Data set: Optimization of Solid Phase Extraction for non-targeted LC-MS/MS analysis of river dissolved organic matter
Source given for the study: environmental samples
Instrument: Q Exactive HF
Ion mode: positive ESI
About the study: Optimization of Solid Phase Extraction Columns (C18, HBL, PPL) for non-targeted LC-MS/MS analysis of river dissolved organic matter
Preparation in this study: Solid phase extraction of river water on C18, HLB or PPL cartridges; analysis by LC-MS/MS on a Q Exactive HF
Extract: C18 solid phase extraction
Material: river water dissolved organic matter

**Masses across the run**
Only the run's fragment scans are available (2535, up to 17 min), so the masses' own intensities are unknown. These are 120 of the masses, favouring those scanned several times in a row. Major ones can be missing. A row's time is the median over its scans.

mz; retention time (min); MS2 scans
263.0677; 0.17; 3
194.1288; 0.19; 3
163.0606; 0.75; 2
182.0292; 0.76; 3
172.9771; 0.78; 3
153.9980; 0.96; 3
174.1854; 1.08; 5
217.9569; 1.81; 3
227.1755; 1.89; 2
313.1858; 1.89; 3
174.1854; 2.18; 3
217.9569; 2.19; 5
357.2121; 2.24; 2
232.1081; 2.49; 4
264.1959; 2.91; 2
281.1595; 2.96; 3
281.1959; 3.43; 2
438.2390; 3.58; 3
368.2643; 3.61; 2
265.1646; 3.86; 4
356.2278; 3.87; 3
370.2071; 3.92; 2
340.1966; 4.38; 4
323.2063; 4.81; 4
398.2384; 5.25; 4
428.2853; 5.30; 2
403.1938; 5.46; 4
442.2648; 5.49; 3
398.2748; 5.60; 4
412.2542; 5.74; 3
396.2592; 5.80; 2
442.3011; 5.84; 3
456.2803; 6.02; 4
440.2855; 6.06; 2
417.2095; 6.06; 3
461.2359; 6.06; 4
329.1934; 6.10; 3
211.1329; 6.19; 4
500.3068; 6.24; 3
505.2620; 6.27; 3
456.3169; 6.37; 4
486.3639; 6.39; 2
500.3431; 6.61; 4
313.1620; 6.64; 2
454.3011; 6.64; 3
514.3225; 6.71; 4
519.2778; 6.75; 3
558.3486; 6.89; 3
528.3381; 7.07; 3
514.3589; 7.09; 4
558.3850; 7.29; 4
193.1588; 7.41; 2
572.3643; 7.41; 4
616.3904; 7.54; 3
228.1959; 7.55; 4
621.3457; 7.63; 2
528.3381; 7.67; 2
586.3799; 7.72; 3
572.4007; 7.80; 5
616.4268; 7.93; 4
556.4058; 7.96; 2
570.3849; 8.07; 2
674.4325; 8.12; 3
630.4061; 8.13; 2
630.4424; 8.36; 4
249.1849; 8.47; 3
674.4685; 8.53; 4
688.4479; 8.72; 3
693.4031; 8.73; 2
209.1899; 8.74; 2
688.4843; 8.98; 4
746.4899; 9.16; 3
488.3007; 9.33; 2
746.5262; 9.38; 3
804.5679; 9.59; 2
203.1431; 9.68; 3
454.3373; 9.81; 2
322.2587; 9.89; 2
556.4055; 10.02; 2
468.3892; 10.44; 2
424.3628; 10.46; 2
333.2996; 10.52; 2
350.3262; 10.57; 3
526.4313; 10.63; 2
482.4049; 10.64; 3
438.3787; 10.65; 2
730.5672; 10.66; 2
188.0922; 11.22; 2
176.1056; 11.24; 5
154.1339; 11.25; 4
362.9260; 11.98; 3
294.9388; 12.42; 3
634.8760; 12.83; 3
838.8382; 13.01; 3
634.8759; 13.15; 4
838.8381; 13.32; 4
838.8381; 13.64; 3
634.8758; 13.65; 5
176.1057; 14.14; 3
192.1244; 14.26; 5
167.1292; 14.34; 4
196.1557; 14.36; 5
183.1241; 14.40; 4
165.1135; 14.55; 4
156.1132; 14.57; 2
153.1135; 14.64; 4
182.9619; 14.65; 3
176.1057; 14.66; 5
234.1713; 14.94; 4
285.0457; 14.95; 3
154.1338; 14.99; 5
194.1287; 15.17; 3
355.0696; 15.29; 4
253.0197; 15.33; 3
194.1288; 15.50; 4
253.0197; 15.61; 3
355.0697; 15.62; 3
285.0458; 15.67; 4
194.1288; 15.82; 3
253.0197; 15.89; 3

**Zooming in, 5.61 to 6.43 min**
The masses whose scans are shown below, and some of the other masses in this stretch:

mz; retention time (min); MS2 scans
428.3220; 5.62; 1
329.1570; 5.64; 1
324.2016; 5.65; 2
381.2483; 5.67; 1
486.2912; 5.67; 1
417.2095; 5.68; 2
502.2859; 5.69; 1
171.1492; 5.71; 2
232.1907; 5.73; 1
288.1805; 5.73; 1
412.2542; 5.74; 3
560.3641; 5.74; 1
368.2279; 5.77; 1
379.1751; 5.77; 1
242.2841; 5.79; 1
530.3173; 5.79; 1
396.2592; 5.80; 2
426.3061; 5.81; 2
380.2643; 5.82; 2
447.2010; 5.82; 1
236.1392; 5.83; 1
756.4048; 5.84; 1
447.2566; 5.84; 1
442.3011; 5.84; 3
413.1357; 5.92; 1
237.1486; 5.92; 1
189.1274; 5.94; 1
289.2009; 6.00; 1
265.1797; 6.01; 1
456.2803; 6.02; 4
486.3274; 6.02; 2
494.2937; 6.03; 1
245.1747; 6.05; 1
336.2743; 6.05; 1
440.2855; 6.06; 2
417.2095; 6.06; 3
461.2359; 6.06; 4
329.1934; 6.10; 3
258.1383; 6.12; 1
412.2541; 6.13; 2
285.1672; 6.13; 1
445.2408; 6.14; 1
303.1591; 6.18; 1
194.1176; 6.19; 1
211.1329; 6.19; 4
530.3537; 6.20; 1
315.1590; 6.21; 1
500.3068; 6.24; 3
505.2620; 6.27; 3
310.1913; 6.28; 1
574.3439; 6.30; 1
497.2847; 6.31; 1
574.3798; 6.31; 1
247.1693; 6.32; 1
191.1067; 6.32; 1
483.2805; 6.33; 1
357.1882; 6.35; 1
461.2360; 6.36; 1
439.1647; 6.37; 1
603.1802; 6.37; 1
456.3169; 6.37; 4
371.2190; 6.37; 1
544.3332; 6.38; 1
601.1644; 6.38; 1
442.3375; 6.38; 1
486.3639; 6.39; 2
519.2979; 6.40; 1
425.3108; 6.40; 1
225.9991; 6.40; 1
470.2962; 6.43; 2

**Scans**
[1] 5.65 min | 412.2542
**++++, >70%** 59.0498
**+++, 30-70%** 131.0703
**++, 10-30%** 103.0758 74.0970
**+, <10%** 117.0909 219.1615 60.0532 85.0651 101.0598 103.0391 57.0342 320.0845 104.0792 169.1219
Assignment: C18H38NO9+; most likely C18H34O9 as [M+NH4]+. No structure assigned.
Assigned peaks:
  59.0498 C3H7O+
  103.0758 C5H11O2+
  117.0909 C6H13O2+
  131.0703 C6H11O3+

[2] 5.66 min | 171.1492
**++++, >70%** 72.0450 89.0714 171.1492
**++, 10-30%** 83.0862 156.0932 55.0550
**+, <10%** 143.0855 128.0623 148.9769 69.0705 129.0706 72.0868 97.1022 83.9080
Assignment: C9H19N2O+; most likely C9H18N2O as [M+H]+. No structure assigned.
Assigned peaks:
  55.0550 C4H7+
  72.0450 C3H6NO+ (C6H13N lost)
  83.0862 C6H11+ (C3H8N2O lost)
  89.0714 C3H9N2O+ (C6H10 lost)
  171.1492 C9H19N2O+ precursor
Chance of each structure for C9H18N2O [M+H]+:
  3-Cyclohexyl-1,1-dimethylurea, CN(C)C(=O)NC1CCCCC1, p=23%
  something else, p=77%

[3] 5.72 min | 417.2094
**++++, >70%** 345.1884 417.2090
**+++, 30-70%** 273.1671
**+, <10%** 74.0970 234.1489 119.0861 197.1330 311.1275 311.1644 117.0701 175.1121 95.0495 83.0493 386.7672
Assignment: Elutes with scan 1, and together they fit one molecule, C18H34O9, as [M+NH4]+ there and [M+Na]+ here. The ion is then C18H34NaO9+.
Assigned peaks:
  273.1671 C12H26NaO5+
  345.1884 C15H30NaO7+ (C3H4O2 lost)
  417.2090 C18H34NaO9+ precursor
Chance of each structure for C18H34O9 [M+Na]+:
  C=CCOCCOCCOCCOCCOCCOCCOCCC(=O)O, p=9%
  CCCCOCCOCCOCCOCCOCCC(=O)OCCC(=O)O (in silico), p=4%
  something else, p=87%

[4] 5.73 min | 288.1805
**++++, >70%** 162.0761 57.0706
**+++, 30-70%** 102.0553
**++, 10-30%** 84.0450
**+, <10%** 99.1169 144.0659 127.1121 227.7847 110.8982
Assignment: C14H26NO5+; most likely C14H25NO5 as [M+H]+. No structure assigned. Likely class: Carboxylic acids and derivatives.
Assigned peaks:
  57.0706 C4H9+
  84.0450 C4H6NO+
  99.1169 C7H15+
  102.0553 C4H8NO2+
  162.0761 C6H12NO4+

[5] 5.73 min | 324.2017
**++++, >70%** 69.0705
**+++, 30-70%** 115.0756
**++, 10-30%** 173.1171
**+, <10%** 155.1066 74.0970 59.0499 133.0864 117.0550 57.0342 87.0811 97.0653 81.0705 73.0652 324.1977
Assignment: Tentative composition C14H30NO7+.
Assigned peaks:
  57.0342 C3H5O+
  59.0499 C3H7O+
  69.0705 C5H9+
  87.0811 C5H11O+
  97.0653 C6H9O+
  115.0756 C6H11O2+
  117.0550 C5H9O3+
  133.0864 C6H13O3+
  155.1066 C9H15O2+
  173.1171 C9H17O3+

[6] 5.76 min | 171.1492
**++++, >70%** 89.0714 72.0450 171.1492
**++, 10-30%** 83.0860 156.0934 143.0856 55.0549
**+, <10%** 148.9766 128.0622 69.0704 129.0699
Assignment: Tentatively 3-Cyclohexyl-1,1-dimethylurea, CN(C)C(=O)NC1CCCCC1 (C9H18N2O, [M+H]+).
Assigned peaks:
  55.0549 C4H7+
  69.0704 C5H9+
  72.0450 C3H6NO+ (C6H13N lost)
  83.0860 C6H11+ (C3H8N2O lost)
  89.0714 C3H9N2O+ (C6H10 lost)
  171.1492 C9H19N2O+ precursor
Chance of each structure for C9H18N2O [M+H]+:
  3-Cyclohexyl-1,1-dimethylurea, CN(C)C(=O)NC1CCCCC1, p=54%
  something else, p=46%

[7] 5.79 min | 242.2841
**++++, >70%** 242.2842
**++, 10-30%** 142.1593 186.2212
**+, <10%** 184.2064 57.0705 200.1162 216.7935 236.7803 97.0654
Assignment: Tetrabutylammonium, CCCC[N+](CCCC)(CCCC)CCCC; C16H36N, [M]+. No standard was run.
Assigned peaks:
  57.0705 C4H9+ (piece *CCCC)
  142.1593 C9H20N+
  184.2064 C12H26N+ (C4H10 lost)
  186.2212 C12H28N+ (C4H8 lost)
  242.2842 C16H36N+ precursor
Chance of each structure for C16H36N [M]+:
  Tetrabutylammonium, CCCC[N+](CCCC)(CCCC)CCCC, p=92%
  something else, p=8%

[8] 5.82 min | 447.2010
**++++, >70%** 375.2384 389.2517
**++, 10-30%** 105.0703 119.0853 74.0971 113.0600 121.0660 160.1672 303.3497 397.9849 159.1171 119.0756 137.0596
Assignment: By mass alone: 159.1171 C12H15+, 119.0853 C9H11+, 113.0600 C6H9O2+, 105.0703 C8H9+. No confident formula. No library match.

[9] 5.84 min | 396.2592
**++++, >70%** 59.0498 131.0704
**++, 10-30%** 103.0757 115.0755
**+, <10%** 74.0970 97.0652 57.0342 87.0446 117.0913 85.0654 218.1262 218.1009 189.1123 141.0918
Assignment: C18H38NO8+; most likely C18H34O8 as [M+NH4]+. No structure assigned.
Assigned peaks:
  59.0498 C3H7O+
  103.0757 C5H11O2+
  115.0755 C6H11O2+
  131.0704 C6H11O3+

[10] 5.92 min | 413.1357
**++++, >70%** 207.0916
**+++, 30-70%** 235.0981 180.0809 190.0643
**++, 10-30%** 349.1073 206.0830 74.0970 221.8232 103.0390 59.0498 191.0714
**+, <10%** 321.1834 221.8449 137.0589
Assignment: Tentatively O=C(O)c1cccc2[nH]c(=O)n(Cc3ccc(-c4ccccc4-c4nn[nH]n4)cc3)c12 (C22H16N6O3, [M+H]+).
Assigned peaks:
  59.0498 C3H7O+
  103.0390 C4H7O3+
  180.0809 C13H10N+
  191.0714 C11H11O3+
  207.0916 C14H11N2+
  235.0981 C14H11N4+
Chance of each structure for C22H16N6O3 [M+H]+:
  O=C(O)c1cccc2[nH]c(=O)n(Cc3ccc(-c4ccccc4-c4nn[nH]n4)cc3)c12, p=66%
  something else, p=34%

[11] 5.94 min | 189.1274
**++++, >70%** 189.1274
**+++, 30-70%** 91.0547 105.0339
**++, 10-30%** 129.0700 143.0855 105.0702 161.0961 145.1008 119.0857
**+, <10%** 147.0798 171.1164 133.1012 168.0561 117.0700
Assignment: The ion is C13H17O+.
Assigned peaks:
  91.0547 C7H7+ (C6H10O lost)
  105.0339 C7H5O+ (C6H12 lost)
  105.0702 C8H9+ (C5H8O lost)
  117.0700 C9H9+ (C4H8O lost)
  119.0857 C9H11+ (C4H6O lost)
  129.0700 C10H9+ (C3H8O lost)
  133.1012 C10H13+ (C3H4O lost)
  143.0855 C11H11+ (C2H6O lost)
  145.1008 C11H13+ (C2H4O lost)
  147.0798 C10H11O+ (C3H6 lost)
  161.0961 C11H13O+ (C2H4 lost)
  171.1164 C13H15+ (H2O lost)
  189.1274 C13H17O+ precursor

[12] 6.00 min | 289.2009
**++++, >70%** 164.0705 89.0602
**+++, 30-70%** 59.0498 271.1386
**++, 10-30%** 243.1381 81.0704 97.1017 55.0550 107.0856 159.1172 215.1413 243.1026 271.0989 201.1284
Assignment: By mass alone: 97.1017 C7H13+, 89.0602 C4H9O2+, 81.0704 C6H9+. No confident formula. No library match.

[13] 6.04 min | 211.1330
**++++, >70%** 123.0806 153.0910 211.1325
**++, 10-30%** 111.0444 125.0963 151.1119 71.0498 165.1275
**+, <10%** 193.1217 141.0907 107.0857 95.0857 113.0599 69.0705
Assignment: The ion is C12H19O3+.
Assigned peaks:
  69.0705 C5H9+
  71.0498 C4H7O+
  95.0857 C7H11+
  107.0857 C8H11+
  111.0444 C6H7O2+
  113.0599 C6H9O2+ (C6H10O lost)
  123.0806 C8H11O+ (C4H8O2 lost)
  125.0963 C8H13O+ (C4H6O2 lost)
  141.0907 C8H13O2+ (C4H6O lost)
  151.1119 C10H15O+ (C2H4O2 lost)
  153.0910 C9H13O2+ (C3H6O lost)
  165.1275 C11H17O+ (CH2O2 lost)
  193.1217 C12H17O2+ (H2O lost)
  211.1325 C12H19O3+ precursor

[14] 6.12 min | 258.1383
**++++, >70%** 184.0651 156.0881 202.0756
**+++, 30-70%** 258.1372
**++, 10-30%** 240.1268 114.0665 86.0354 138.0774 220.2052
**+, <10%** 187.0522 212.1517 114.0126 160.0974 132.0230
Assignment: Neutral formula C10H19N5OS ([M+H]+); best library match Terbutrynesulfoxide, SMILES CCNc1nc(NC(C)(C)C)nc(S(C)=O)n1.
Assigned peaks:
  114.0665 C4H8N3O+
  132.0230 C3H6N3OS+
  138.0774 C5H8N5+
  156.0881 C5H10N5O+
  184.0651 C6H10N5S+ (C4H10O lost)
  202.0756 C6H12N5OS+ (piece *Nc1nc(NCC)nc(S(C)=O)n1)
  212.1517 C9H18N5O+ (CH2S lost)
  258.1372 C10H20N5OS+ precursor

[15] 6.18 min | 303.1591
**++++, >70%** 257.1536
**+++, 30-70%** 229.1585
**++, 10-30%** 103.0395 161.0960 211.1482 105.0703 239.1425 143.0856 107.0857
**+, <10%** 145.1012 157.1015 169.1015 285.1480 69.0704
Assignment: The ion is C18H23O4+.
Assigned peaks:
  69.0704 C5H9+
  103.0395 C4H7O3+
  105.0703 C8H9+
  107.0857 C8H11+
  143.0856 C11H11+
  145.1012 C11H13+
  157.1015 C12H13+
  161.0960 C11H13O+
  169.1015 C13H13+
  211.1482 C16H19+ (C2H4O4 lost)
  229.1585 C16H21O+ (C2H2O3 lost)
  239.1425 C17H19O+ (CH2O2 + H2O lost)
  257.1536 C17H21O2+ (CH2O2 lost)
  285.1480 C18H21O3+ (H2O lost)
Chance of each structure for C18H22O4 [M+H]+:
  CC12CCCC1=C1OC(=O)C3CC(=O)C4OC4C3(C)C1CC2, p=7%
  CCc1ccc(C23OC(=O)C(C)(C)C2OC(=O)C3(C)C)cc1, p=7%
  CCc1oc(=O)cc2c1CC1OC(=O)C3(C)CCCC2(C)C13 (in silico), p=6%
  something else, p=80%

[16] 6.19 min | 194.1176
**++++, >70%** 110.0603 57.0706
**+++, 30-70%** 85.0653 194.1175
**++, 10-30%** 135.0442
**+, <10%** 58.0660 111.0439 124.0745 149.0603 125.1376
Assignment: C11H16NO2+; most likely C11H15NO2 as [M+H]+. No structure assigned.
Assigned peaks:
  57.0706 C4H9+
  58.0660 C3H8N+
  85.0653 C5H9O+
  110.0603 C6H8NO+ (C5H8O lost)
  135.0442 C8H7O2+ (C3H9N lost)
  194.1175 C11H16NO2+ precursor
Chance of each structure for C11H15NO2 [M+H]+:
  N-(2-hydroxyphenyl)-3-methylbutanamide, CC(C)CC(=O)Nc1ccccc1O, p=10%
  something else, p=90%

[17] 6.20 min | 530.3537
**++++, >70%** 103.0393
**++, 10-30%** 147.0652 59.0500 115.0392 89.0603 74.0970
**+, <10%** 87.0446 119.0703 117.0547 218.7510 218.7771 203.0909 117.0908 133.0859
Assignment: C24H52NO11+; most likely C24H48O11 as [M+NH4]+. No structure assigned.
Assigned peaks:
  59.0500 C3H7O+
  87.0446 C4H7O2+
  89.0603 C4H9O2+
  103.0393 C4H7O3+
  115.0392 C5H7O3+
  117.0547 C5H9O3+
  117.0908 C6H13O2+
  119.0703 C5H11O3+
  133.0859 C6H13O3+
  147.0652 C6H11O4+
  203.0909 C9H15O5+
Chance of each structure for C24H48O11 [M+NH4]+:
  CCOCCOCCOCCOCCOCCOCCOCCOCCOCC(=O)OC(C)(C)C, p=18%
  COCCOCCOCCOCCOCCOCCOCCOCCOCCC(=O)OC(C)(C)C, p=3%
  something else, p=79%

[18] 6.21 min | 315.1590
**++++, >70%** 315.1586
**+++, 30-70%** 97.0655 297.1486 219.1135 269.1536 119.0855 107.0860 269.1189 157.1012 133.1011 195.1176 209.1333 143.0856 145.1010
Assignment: The ion is C19H23O4+.
Assigned peaks:
  97.0655 C6H9O+
  107.0860 C8H11+
  119.0855 C9H11+
  133.1011 C10H13+
  143.0856 C11H11+
  145.1010 C11H13+
  157.1012 C12H13+
  195.1176 C15H15+
  209.1333 C16H17+
  269.1536 C18H21O2+ (CH2O2 lost)
  297.1486 C19H21O3+ (H2O lost)
  315.1586 C19H23O4+ precursor

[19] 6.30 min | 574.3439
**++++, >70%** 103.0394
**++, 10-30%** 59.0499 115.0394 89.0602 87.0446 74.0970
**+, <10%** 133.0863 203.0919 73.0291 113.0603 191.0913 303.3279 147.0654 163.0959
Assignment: C25H52NO13+; most likely C25H48O13 as [M+NH4]+. No structure assigned.
Assigned peaks:
  59.0499 C3H7O+
  73.0291 C3H5O2+
  87.0446 C4H7O2+
  89.0602 C4H9O2+
  103.0394 C4H7O3+
  113.0603 C6H9O2+
  115.0394 C5H7O3+
  133.0863 C6H13O3+
  147.0654 C6H11O4+
  163.0959 C7H15O4+
  191.0913 C8H15O5+
  203.0919 C9H15O5+

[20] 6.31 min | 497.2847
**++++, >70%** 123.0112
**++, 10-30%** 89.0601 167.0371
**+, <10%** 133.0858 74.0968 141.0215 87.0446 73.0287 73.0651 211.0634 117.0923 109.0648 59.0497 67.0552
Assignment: By mass alone: 133.0858 C6H13O3+, 89.0601 C4H9O2+, 87.0446 C4H7O2+, 74.0968 C4H12N+, 73.0651 C4H9O+, 73.0287 C3H5O2+. No confident formula. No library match.

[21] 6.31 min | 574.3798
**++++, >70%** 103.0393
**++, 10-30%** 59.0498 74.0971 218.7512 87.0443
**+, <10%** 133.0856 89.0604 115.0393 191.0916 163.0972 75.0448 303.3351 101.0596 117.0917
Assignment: C26H56NO12+; most likely C26H52O12 as [M+NH4]+. No structure assigned.
Assigned peaks:
  59.0498 C3H7O+
  75.0448 C3H7O2+
  87.0443 C4H7O2+
  89.0604 C4H9O2+
  101.0596 C5H9O2+
  103.0393 C4H7O3+
  115.0393 C5H7O3+
  117.0917 C6H13O2+
  133.0856 C6H13O3+
  163.0972 C7H15O4+
  191.0916 C8H15O5+

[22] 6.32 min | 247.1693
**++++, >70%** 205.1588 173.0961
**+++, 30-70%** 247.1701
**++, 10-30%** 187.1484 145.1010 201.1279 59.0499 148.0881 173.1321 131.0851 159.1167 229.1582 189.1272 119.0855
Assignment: The ion is C16H23O2+.
Assigned peaks:
  59.0499 C3H7O+
  119.0855 C9H11+
  131.0851 C10H11+
  145.1010 C11H13+
  148.0881 C10H12O+•
  159.1167 C12H15+ (C4H8O2 lost)
  173.0961 C12H13O+ (C4H10O lost)
  173.1321 C13H17+ (C3H6O2 lost)
  187.1484 C14H19+ (C2H4O2 lost)
  189.1272 C13H17O+ (C3H6O lost)
  201.1279 C14H17O+ (C2H6O lost)
  205.1588 C14H21O+ (C2H2O lost)
  229.1582 C16H21O+ (H2O lost)
  247.1701 C16H23O2+ precursor

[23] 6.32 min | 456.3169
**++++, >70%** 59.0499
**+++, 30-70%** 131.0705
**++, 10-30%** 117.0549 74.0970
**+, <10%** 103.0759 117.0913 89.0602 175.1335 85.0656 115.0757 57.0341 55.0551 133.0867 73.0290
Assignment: C21H46NO9+; most likely C21H42O9 as [M+NH4]+. No structure assigned.
Assigned peaks:
  59.0499 C3H7O+
  89.0602 C4H9O2+
  103.0759 C5H11O2+
  117.0549 C5H9O3+
  117.0913 C6H13O2+
  131.0705 C6H11O3+
Chance of each structure for C21H42O9 [M+NH4]+:
  CC(O)COC(C)COC(C)COC(C)COC(C)COC(C)COC(C)C(=O)O (in silico), p=6%
  CC(O)COC(C)COC(C)COC(C)COC(C)COC(C)COCCC(=O)O, p=4%
  something else, p=90%

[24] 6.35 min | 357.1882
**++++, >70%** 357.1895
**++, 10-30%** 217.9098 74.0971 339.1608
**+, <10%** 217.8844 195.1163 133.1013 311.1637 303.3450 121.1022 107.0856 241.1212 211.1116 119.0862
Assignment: Tentative composition C16H30NaO7+. This ion alone may not settle the call.

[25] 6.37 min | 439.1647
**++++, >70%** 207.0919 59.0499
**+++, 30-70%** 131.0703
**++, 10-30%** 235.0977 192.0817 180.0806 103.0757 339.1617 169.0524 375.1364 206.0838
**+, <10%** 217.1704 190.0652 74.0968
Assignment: C22H24ClN6O2+; most likely C22H23ClN6O2 as [M+H]+. No structure assigned.
Assigned peaks:
  59.0499 C3H7O+
  74.0968 C4H12N+
  103.0757 C5H11O2+
  169.0524 C8H10ClN2+
  180.0806 C13H10N+
  190.0652 C14H8N+
  192.0817 C14H10N+
  206.0838 C14H10N2+•
  207.0919 C14H11N2+
  217.1704 C14H21N2+
  235.0977 C14H11N4+
  339.1617 C22H19N4+
Chance of each structure for C22H23ClN6O2 [M+H]+:
  CCCC(O)c1nc(Cl)c(CO)n1Cc1ccc(-c2ccccc2-c2nn[nH]n2)cc1, p=7%
  CCC(O)Cc1nc(Cl)c(CO)n1Cc1ccc(-c2ccccc2-c2nn[nH]n2)cc1, p=3%
  something else, p=90%

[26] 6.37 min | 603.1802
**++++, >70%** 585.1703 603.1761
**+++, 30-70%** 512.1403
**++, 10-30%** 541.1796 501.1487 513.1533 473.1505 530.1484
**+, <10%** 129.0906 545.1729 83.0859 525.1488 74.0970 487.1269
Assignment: Precursor loses H2O to 585.1703. By mass alone: 83.0859 C6H11+. No confident formula. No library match.

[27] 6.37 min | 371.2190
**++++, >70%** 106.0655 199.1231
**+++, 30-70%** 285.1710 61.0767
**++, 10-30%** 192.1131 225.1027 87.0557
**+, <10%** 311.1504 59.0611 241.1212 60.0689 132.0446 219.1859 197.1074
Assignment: Tentatively CN(C)NC(=O)Nc1ccc(Cc2ccc(NC(=O)NN(C)C)cc2)cc1 (C19H26N6O2, [M+H]+).
Assigned peaks:
  59.0611 C2H7N2+
  61.0767 C2H9N2+
  87.0557 C3H7N2O+
  106.0655 C7H8N+
  132.0446 C8H6NO+
  192.1131 C10H14N3O+
  199.1231 C13H15N2+
  225.1027 C14H13N2O+
  285.1710 C16H21N4O+ (C3H6N2O lost)
  311.1504 C17H19N4O2+ (C2H8N2 lost)
Chance of each structure for C19H26N6O2 [M+H]+:
  CN(C)NC(=O)Nc1ccc(Cc2ccc(NC(=O)NN(C)C)cc2)cc1, p=54%
  CN(C)NC(=O)Nc1ccccc1Cc1ccccc1NC(=O)NN(C)C, p=5%
  something else, p=41%

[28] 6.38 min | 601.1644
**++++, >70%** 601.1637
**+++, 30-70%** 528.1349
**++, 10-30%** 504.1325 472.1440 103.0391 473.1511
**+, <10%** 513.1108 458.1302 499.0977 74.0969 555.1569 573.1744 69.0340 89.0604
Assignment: By mass alone: 103.0391 C4H7O3+, 74.0969 C4H12N+, 69.0340 C4H5O+. Candidate ion formulas, none certain: C32H29N2O8S+ 0.10. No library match.

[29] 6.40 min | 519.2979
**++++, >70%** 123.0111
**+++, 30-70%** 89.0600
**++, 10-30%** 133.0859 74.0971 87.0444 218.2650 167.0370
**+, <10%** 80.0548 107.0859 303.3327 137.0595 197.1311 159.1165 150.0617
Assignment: By mass alone: 133.0859 C6H13O3+, 107.0859 C8H11+, 89.0600 C4H9O2+, 87.0444 C4H7O2+. No confident formula. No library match.

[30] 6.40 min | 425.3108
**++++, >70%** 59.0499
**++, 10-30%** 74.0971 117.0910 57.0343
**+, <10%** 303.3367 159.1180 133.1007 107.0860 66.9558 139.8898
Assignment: [M+H]+ of C21H44O8; a weak lead is CC(O)COCC(C)OCC(C)OCC(C)OCC(C)OCC(C)OCC(C)O or something close to it. Likely class: Organooxygen compounds.
Assigned peaks:
  57.0343 C3H5O+
  59.0499 C3H7O+
  107.0860 C8H11+
  117.0910 C6H13O2+
  133.1007 C10H13+
  159.1180 C12H15+

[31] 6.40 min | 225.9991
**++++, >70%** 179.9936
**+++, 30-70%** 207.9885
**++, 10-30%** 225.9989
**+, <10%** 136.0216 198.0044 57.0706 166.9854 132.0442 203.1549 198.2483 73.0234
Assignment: [M+H]+ of C9H7NO2S2, probably 2-(1,3-benzothiazol-2-ylsulfanyl)acetic acid, O=C(O)CSc1nc2ccccc2s1.
Assigned peaks:
  136.0216 C7H6NS+ (piece *c1nc2ccccc2s1)
  179.9936 C8H6NS2+ (CH2O2 lost)
  207.9885 C9H6NOS2+ (H2O lost)
  225.9989 C9H8NO2S2+ precursor
Chance of each structure for C9H7NO2S2 [M+H]+:
  2-(1,3-benzothiazol-2-ylsulfanyl)acetic acid, O=C(O)CSc1nc2ccccc2s1, p=79%
  something else, p=21%

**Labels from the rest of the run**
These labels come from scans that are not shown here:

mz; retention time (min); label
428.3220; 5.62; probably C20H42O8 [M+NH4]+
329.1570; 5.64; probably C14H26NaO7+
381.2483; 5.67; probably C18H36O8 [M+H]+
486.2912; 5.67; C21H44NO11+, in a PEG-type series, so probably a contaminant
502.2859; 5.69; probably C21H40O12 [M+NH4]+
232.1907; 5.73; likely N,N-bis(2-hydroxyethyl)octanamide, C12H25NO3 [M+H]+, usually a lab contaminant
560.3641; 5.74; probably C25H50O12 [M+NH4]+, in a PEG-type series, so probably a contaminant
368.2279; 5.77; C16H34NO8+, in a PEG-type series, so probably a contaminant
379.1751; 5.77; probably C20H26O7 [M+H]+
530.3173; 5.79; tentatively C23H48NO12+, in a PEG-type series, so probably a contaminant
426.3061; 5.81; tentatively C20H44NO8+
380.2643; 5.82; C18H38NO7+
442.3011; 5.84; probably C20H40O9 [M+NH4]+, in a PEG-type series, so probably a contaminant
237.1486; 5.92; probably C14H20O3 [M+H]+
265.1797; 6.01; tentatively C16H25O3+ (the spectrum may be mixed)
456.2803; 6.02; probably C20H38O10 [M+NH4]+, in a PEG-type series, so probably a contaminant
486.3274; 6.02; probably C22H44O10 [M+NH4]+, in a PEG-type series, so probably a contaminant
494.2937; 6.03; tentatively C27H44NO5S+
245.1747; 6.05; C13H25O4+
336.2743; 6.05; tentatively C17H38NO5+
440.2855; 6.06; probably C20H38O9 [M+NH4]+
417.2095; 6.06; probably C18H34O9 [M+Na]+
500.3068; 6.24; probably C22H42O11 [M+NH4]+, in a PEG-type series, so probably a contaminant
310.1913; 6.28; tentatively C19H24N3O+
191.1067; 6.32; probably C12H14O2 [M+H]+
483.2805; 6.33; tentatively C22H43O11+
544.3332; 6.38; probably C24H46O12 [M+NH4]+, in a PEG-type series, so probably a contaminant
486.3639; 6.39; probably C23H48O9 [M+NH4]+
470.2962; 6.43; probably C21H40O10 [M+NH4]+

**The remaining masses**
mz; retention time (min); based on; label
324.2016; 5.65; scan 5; tentatively C14H30NO7+, in a PEG-type series, so probably a contaminant
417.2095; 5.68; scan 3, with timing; probably [M+Na]+ of the molecule that gives 412.2542 (C18H34O9), in a PEG-type series, so probably a contaminant
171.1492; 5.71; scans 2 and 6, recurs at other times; tentatively 3-Cyclohexyl-1,1-dimethylurea, C9H18N2O [M+H]+ (perhaps background, or a peak's tail)
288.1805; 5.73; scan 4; probably C14H25NO5 [M+H]+
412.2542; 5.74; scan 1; probably C18H34O9 [M+NH4]+, in a PEG-type series, so probably a contaminant
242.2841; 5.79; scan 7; Tetrabutylammonium, C16H36N [M]+, usually a lab contaminant
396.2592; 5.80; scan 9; probably C18H34O8 [M+NH4]+
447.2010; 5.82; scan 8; unassigned
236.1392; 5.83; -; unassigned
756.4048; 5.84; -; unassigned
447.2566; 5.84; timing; probably [M+Na]+ of the molecule that gives 442.3011 (C20H40O9), in a PEG-type series, so probably a contaminant
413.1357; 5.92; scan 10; tentatively O=C(O)c1cccc2[nH]c(=O)n(Cc3ccc(-c4ccccc4-c4nn[nH]n4)cc3)c12, C22H16N6O3 [M+H]+
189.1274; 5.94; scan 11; C13H17O+
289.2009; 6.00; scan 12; unassigned
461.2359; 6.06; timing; probably [M+Na]+ of the molecule that gives 456.2803 (C20H38O10), in a PEG-type series, so probably a contaminant
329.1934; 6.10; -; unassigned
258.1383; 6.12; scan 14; putatively Terbutrynesulfoxide, C10H19N5OS [M+H]+
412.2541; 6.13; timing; probably [M+NH4]+ of the molecule that gives 417.2095 (C18H34O9)
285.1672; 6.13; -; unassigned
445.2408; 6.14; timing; probably [M+Na]+ of the molecule that gives 440.2855 (C20H38O9)
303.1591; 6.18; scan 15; C18H23O4+
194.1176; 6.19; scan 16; probably C11H15NO2 [M+H]+
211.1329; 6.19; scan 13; C12H19O3+
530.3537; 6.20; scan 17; probably C24H48O11 [M+NH4]+, in a PEG-type series, so probably a contaminant
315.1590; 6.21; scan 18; C19H23O4+
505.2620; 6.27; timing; probably [M+Na]+ of the molecule that gives 500.3068 (C22H42O11), in a PEG-type series, so probably a contaminant
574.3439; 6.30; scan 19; probably C25H48O13 [M+NH4]+, in a PEG-type series, so probably a contaminant
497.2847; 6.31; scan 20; unassigned
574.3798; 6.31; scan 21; probably C26H52O12 [M+NH4]+, in a PEG-type series, so probably a contaminant
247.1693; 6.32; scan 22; C16H23O2+
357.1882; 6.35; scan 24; tentatively C16H30NaO7+
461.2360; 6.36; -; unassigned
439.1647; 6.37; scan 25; probably C22H23ClN6O2 [M+H]+
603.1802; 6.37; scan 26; unassigned
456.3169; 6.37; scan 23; probably C21H42O9 [M+NH4]+, in a PEG-type series, so probably a contaminant
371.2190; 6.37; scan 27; tentatively CN(C)NC(=O)Nc1ccc(Cc2ccc(NC(=O)NN(C)C)cc2)cc1, C19H26N6O2 [M+H]+
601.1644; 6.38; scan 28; unassigned
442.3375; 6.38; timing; probably [M+NH4]+ of the molecule that gives 425.3108 (tentatively CC(O)COCC(C)OCC(C)OCC(C)OCC(C)OCC(C)OCC(C)O or an isomer), usually a lab contaminant
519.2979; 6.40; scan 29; unassigned
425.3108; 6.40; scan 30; tentatively CC(O)COCC(C)OCC(C)OCC(C)OCC(C)OCC(C)OCC(C)O or an isomer, C21H44O8 [M+H]+, usually a lab contaminant
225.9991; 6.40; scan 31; likely 2-(1,3-benzothiazol-2-ylsulfanyl)acetic acid, C9H7NO2S2 [M+H]+, usually a lab contaminant

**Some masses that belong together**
- At 5.74 min, 2 masses probably come from one molecule, C18H34O9, in a PEG-type series, so probably a contaminant: 412.2542 [M+NH4]+ and 417.2095 [M+Na]+.
- At 5.84 min, 2 masses probably come from one molecule, C20H40O9, in a PEG-type series, so probably a contaminant: 442.3011 [M+NH4]+ and 447.2566 [M+Na]+.
- At 6.02 min, 2 masses probably come from one molecule, C20H38O10, in a PEG-type series, so probably a contaminant: 456.2803 [M+NH4]+ and 461.2359 [M+Na]+.
- At 6.06 min, 2 masses probably come from one molecule, C20H38O9: 440.2855 [M+NH4]+ and 445.2408 [M+Na]+.
- At 6.06 min, 2 masses probably come from one molecule, C18H34O9: 417.2095 [M+Na]+ and 412.2541 [M+NH4]+.
- At 6.24 min, 2 masses probably come from one molecule, C22H42O11, in a PEG-type series, so probably a contaminant: 500.3068 [M+NH4]+ and 505.2620 [M+Na]+.
- At 6.40 min, 2 masses probably come from one molecule, tentatively CC(O)COCC(C)OCC(C)OCC(C)OCC(C)OCC(C)OCC(C)O or an isomer (C21H44O8), usually a lab contaminant: 425.3108 [M+H]+ and 442.3375 [M+NH4]+.